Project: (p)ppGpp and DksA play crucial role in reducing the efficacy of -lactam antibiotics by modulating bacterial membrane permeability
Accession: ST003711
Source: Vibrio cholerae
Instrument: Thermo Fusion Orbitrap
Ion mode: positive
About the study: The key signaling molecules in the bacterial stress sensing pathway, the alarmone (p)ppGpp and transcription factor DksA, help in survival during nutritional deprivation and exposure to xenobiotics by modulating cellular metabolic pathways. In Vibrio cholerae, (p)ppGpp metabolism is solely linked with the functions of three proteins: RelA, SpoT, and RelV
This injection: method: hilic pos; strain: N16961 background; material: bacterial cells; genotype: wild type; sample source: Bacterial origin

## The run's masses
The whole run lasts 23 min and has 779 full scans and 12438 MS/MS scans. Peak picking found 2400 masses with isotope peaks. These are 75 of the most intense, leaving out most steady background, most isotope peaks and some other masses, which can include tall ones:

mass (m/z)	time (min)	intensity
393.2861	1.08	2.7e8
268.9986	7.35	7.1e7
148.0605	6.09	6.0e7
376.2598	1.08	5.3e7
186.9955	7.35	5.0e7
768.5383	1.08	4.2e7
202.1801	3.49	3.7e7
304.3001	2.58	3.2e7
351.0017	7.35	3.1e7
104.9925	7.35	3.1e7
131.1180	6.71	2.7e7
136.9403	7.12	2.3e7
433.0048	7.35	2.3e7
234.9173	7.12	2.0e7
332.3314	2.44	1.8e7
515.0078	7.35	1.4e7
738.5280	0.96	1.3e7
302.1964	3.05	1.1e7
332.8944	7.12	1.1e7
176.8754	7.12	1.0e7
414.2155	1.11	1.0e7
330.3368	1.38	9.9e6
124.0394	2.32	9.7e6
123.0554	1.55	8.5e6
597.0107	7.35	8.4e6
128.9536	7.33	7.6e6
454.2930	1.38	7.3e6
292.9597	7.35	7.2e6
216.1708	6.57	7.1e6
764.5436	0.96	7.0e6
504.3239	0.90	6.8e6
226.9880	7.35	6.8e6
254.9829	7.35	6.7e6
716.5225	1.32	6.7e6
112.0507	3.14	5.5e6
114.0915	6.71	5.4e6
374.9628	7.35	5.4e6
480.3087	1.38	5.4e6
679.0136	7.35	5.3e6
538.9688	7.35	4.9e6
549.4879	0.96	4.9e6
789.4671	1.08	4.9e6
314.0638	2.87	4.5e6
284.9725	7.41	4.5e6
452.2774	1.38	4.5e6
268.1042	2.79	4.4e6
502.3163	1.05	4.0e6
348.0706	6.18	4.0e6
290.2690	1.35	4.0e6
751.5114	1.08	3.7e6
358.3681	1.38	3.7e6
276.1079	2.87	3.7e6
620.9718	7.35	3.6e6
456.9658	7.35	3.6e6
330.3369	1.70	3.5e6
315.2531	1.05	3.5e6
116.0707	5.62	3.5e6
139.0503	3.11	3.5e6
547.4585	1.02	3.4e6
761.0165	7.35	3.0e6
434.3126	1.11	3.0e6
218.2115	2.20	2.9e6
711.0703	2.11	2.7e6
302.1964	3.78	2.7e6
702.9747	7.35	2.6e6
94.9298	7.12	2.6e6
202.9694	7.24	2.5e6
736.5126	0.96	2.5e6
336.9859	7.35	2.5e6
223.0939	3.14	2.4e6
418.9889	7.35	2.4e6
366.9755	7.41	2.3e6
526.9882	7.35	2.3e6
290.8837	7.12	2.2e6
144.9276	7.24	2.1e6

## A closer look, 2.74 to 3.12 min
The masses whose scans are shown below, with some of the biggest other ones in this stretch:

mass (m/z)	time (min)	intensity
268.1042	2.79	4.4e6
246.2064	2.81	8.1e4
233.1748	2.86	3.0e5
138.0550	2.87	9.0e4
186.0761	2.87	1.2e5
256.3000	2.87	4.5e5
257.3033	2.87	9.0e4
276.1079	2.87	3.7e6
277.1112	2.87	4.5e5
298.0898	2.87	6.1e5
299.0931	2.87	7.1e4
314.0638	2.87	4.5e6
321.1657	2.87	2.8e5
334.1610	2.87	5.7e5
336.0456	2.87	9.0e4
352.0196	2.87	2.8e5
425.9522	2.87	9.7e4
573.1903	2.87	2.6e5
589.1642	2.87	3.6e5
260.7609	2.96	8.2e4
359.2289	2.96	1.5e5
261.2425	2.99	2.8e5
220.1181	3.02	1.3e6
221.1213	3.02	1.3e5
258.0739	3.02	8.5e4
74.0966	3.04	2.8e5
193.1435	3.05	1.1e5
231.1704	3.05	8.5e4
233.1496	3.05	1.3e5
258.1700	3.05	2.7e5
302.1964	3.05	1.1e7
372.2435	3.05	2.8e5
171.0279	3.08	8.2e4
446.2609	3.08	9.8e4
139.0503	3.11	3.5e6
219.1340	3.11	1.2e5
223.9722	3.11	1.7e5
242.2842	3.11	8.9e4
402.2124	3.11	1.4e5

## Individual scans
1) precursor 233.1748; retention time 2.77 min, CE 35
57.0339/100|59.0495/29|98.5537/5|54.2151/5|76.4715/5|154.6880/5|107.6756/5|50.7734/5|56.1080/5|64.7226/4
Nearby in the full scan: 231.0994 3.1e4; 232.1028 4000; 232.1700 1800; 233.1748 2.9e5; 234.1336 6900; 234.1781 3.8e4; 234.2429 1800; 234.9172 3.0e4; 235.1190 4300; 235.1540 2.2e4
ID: Composition C12H25O4+; not identified further. Confidence 0.99.
Peak formulas, by exact mass:
  59.0495 C3H7O+
  57.0339 C3H5O+

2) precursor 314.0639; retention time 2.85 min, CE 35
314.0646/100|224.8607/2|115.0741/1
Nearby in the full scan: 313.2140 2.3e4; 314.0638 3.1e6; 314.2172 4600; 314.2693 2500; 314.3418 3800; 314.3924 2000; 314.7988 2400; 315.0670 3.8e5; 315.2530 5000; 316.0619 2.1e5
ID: Composition C11H17KNO7+; not identified further. This ion alone may not settle the call.

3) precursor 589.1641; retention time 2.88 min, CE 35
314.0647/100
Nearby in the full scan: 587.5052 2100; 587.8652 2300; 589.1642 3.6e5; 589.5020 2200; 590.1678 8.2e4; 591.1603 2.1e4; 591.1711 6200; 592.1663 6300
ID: Comes out with scan 2, and together they fit one molecule, C11H17NO7, as [M+K]+ there and [2M+K]+ here. That would make the ion C22H34KN2O14+.
Peak formulas, by exact mass:
  314.0647 C11H17KNO7+

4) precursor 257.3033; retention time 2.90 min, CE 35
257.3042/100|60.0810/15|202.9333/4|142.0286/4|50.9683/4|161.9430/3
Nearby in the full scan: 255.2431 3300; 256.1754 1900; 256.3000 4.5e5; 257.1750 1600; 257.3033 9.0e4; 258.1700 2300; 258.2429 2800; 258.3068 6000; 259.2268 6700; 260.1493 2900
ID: Composition C17H38N+; not identified further. Confidence 0.97. Likely class: Organonitrogen compounds. The selected precursor is its M+1 isotope peak.

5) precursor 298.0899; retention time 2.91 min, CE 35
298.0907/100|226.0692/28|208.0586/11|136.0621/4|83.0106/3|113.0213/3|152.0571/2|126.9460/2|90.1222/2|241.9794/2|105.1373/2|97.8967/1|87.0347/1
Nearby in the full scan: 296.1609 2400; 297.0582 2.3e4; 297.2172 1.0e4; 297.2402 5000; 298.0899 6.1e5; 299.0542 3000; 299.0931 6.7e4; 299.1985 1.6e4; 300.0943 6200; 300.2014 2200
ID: Comes out with scan 2, and together they fit one molecule, C11H17NO7, as [M+K]+ there and [M+Na]+ here. The ion is then C11H17NNaO7+.
Structure candidates for C11H17NO7 [M+Na]+, most likely first:
  0.34 CC(O)=NC1C2OCC(O2)C(O)C1OC(C)C(=O)O
  0.04 CC(=O)NC1C2COC(O2)C(O)C1OC(C)C(=O)O
  0.62 not listed
Peak formulas, by exact mass:
  298.0907 C11H17NNaO7+ (precursor)
  226.0692 C8H13NNaO5+ loss of C3H4O2
  208.0586 C8H11NNaO4+ loss of C3H6O3
  113.0213 C3H6NaO3+
  83.0106 C2H4NaO2+

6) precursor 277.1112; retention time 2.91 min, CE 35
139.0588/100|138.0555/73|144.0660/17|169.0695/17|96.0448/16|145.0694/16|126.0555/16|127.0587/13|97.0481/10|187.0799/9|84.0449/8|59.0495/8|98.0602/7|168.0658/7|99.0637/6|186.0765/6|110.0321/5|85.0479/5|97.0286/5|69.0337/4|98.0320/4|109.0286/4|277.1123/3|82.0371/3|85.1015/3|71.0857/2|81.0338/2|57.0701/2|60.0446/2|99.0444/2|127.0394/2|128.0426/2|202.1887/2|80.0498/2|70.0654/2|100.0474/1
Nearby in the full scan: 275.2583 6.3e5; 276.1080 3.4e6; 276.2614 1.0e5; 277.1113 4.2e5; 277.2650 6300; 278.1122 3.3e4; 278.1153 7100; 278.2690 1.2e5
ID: Composition C11H18NO7+; not identified further. The selected precursor is its M+1 isotope peak.

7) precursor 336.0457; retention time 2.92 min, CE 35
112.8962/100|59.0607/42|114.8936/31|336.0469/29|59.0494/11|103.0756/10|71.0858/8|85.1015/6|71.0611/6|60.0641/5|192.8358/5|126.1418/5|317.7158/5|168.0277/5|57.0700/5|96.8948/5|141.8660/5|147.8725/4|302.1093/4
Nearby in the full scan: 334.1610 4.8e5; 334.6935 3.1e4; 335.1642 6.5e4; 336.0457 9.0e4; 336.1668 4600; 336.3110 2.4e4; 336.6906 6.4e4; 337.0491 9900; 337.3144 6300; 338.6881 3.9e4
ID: Ion formula probably C11H16KNNaO7+. This ion alone may not settle the call. Much of the strong signal is not assigned to this ion. The spectrum may be mixed.

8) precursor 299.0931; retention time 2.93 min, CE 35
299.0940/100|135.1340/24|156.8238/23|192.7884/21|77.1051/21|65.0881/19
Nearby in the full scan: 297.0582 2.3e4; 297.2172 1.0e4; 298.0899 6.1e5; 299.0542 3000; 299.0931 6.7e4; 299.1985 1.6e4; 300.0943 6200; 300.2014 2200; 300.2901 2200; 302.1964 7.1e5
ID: Ion formula probably C11H17NNaO7+. The selected precursor is its M+1 isotope peak.

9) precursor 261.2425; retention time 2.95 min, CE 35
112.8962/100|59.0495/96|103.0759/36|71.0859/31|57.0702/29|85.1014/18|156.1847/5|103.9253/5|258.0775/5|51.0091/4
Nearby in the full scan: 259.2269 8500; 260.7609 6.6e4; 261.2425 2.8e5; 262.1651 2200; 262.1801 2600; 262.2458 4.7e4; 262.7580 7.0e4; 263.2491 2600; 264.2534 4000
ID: Likely formula C15H32O3 ([M+H]+, ion C15H33O3+). Confidence 0.96.
Structure candidates for C15H32O3 [M+H]+, most likely first:
  0.45 1-[2-(2-methoxyethoxy)ethoxy]decane, CCCCCCCCCCOCCOCCOC
  0.55 not listed
Peak formulas, by exact mass:
  103.0759 C5H11O2+
  85.1014 C6H13+
  71.0859 C5H11+
  59.0495 C3H7O+
  57.0702 C4H9+

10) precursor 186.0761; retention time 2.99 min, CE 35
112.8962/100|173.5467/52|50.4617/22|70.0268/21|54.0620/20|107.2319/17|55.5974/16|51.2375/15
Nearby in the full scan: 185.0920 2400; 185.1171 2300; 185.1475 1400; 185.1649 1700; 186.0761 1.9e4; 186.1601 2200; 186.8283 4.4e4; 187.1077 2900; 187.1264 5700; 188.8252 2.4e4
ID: Composition C8H12NO4+; not identified further. This scan alone may not settle the call. Much of the strong signal is not assigned to this ion.

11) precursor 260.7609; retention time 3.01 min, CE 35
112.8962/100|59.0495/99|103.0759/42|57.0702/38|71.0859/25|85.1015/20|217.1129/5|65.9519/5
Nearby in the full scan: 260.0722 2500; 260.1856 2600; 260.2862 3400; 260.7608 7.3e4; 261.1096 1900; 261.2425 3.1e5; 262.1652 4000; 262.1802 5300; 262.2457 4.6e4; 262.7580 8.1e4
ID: Low-mass fragments fit 59.0495 C3H7O+, 57.0702 C4H9+. The spectrum may be mixed.

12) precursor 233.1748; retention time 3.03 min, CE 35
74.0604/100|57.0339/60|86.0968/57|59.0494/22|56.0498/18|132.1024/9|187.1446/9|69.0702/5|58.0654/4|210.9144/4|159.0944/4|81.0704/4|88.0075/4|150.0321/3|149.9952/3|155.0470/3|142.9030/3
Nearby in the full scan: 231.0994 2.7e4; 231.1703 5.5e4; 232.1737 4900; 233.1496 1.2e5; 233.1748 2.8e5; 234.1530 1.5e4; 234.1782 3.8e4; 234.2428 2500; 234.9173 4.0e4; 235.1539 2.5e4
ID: Low-mass fragments fit 86.0968 C5H12N+, 59.0494 C3H7O+, 57.0339 C3H5O+, 56.0498 C3H6N+.

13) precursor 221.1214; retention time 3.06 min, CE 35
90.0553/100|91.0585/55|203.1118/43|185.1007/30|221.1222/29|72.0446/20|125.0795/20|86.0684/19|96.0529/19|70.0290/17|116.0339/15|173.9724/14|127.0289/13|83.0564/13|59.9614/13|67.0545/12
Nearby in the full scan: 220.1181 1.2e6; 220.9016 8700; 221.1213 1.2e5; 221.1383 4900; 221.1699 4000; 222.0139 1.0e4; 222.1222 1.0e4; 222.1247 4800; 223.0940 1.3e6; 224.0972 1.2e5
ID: Composition C9H18NO5+; not identified further. The selected precursor is its M+1 isotope peak.

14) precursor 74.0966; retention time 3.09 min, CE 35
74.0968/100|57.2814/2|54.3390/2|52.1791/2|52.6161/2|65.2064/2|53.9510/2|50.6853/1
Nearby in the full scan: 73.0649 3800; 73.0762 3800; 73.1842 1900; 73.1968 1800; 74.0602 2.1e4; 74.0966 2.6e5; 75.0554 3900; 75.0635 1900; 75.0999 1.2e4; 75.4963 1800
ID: Composition C4H12N+; not identified further. This scan alone may not settle the call.

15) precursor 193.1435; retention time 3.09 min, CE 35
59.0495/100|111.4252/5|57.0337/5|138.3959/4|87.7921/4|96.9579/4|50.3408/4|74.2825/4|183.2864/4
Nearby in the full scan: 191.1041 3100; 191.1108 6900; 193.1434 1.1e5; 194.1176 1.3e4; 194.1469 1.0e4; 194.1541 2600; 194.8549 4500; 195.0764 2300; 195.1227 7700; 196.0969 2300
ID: Composition C9H21O4+; not identified further. Confidence 0.98.
Peak formulas, by exact mass:
  59.0495 C3H7O+
  57.0337 C3H5O+

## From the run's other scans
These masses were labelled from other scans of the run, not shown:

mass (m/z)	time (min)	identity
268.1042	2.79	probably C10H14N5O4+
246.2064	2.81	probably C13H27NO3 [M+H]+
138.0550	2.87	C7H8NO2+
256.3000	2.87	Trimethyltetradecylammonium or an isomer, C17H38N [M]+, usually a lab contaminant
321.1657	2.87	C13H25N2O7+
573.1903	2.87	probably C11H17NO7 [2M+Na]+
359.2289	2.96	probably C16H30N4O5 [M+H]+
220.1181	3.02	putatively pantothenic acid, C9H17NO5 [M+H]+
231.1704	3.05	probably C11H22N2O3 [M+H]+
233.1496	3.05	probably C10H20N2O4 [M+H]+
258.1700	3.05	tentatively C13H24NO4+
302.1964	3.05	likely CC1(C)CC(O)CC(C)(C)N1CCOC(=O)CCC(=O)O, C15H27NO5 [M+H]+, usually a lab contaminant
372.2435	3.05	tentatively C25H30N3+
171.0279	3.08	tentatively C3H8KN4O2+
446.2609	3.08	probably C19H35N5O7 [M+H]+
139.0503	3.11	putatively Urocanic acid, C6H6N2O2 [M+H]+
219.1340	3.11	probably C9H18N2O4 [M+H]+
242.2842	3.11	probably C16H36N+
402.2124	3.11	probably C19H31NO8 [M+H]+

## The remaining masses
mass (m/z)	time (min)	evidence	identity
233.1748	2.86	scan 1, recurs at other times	C12H25O4+ (perhaps background, or a peak's tail)
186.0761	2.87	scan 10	probably C8H12NO4+ (the spectrum may be mixed)
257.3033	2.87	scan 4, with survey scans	probably an isotope peak of 256.3000
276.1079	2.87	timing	probably [M+H]+ of the molecule that gives 573.1903 (C11H17NO7)
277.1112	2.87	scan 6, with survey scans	probably an isotope peak of 276.1079
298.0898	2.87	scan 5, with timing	probably [M+Na]+ of the molecule that gives 573.1903 (C11H17NO7)
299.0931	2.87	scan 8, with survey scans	probably an isotope peak of 298.0898
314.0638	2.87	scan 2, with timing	probably [M+K]+ of the molecule that gives 573.1903 (C11H17NO7)
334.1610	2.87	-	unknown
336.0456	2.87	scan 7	tentatively C11H16KNNaO7+ (the spectrum may be mixed)
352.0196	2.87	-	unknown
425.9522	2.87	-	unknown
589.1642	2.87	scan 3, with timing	probably [2M+K]+ of the molecule that gives 573.1903 (C11H17NO7)
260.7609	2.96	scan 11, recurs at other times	unknown (perhaps background, or a peak's tail)
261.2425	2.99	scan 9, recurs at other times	probably C15H32O3 [M+H]+ (perhaps background, or a peak's tail)
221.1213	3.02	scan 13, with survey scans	probably an isotope peak of 220.1181
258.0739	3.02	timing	probably [M+K]+ of the molecule that gives 220.1181 (putatively pantothenic acid)
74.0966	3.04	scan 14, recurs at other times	probably C4H12N+ (perhaps background, or a peak's tail)
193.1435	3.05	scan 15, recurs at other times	C9H21O4+ (perhaps background, or a peak's tail)
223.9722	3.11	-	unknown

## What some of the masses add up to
- At 2.87 min, 5 masses probably come from one molecule, C11H17NO7: 573.1903 [2M+Na]+, 276.1079 [M+H]+, 298.0898 [M+Na]+, 314.0638 [M+K]+ and 589.1642 [2M+K]+.
- At 3.02 min, 2 masses probably come from one molecule, putatively pantothenic acid (C9H17NO5): 220.1181 [M+H]+ and 258.0739 [M+K]+.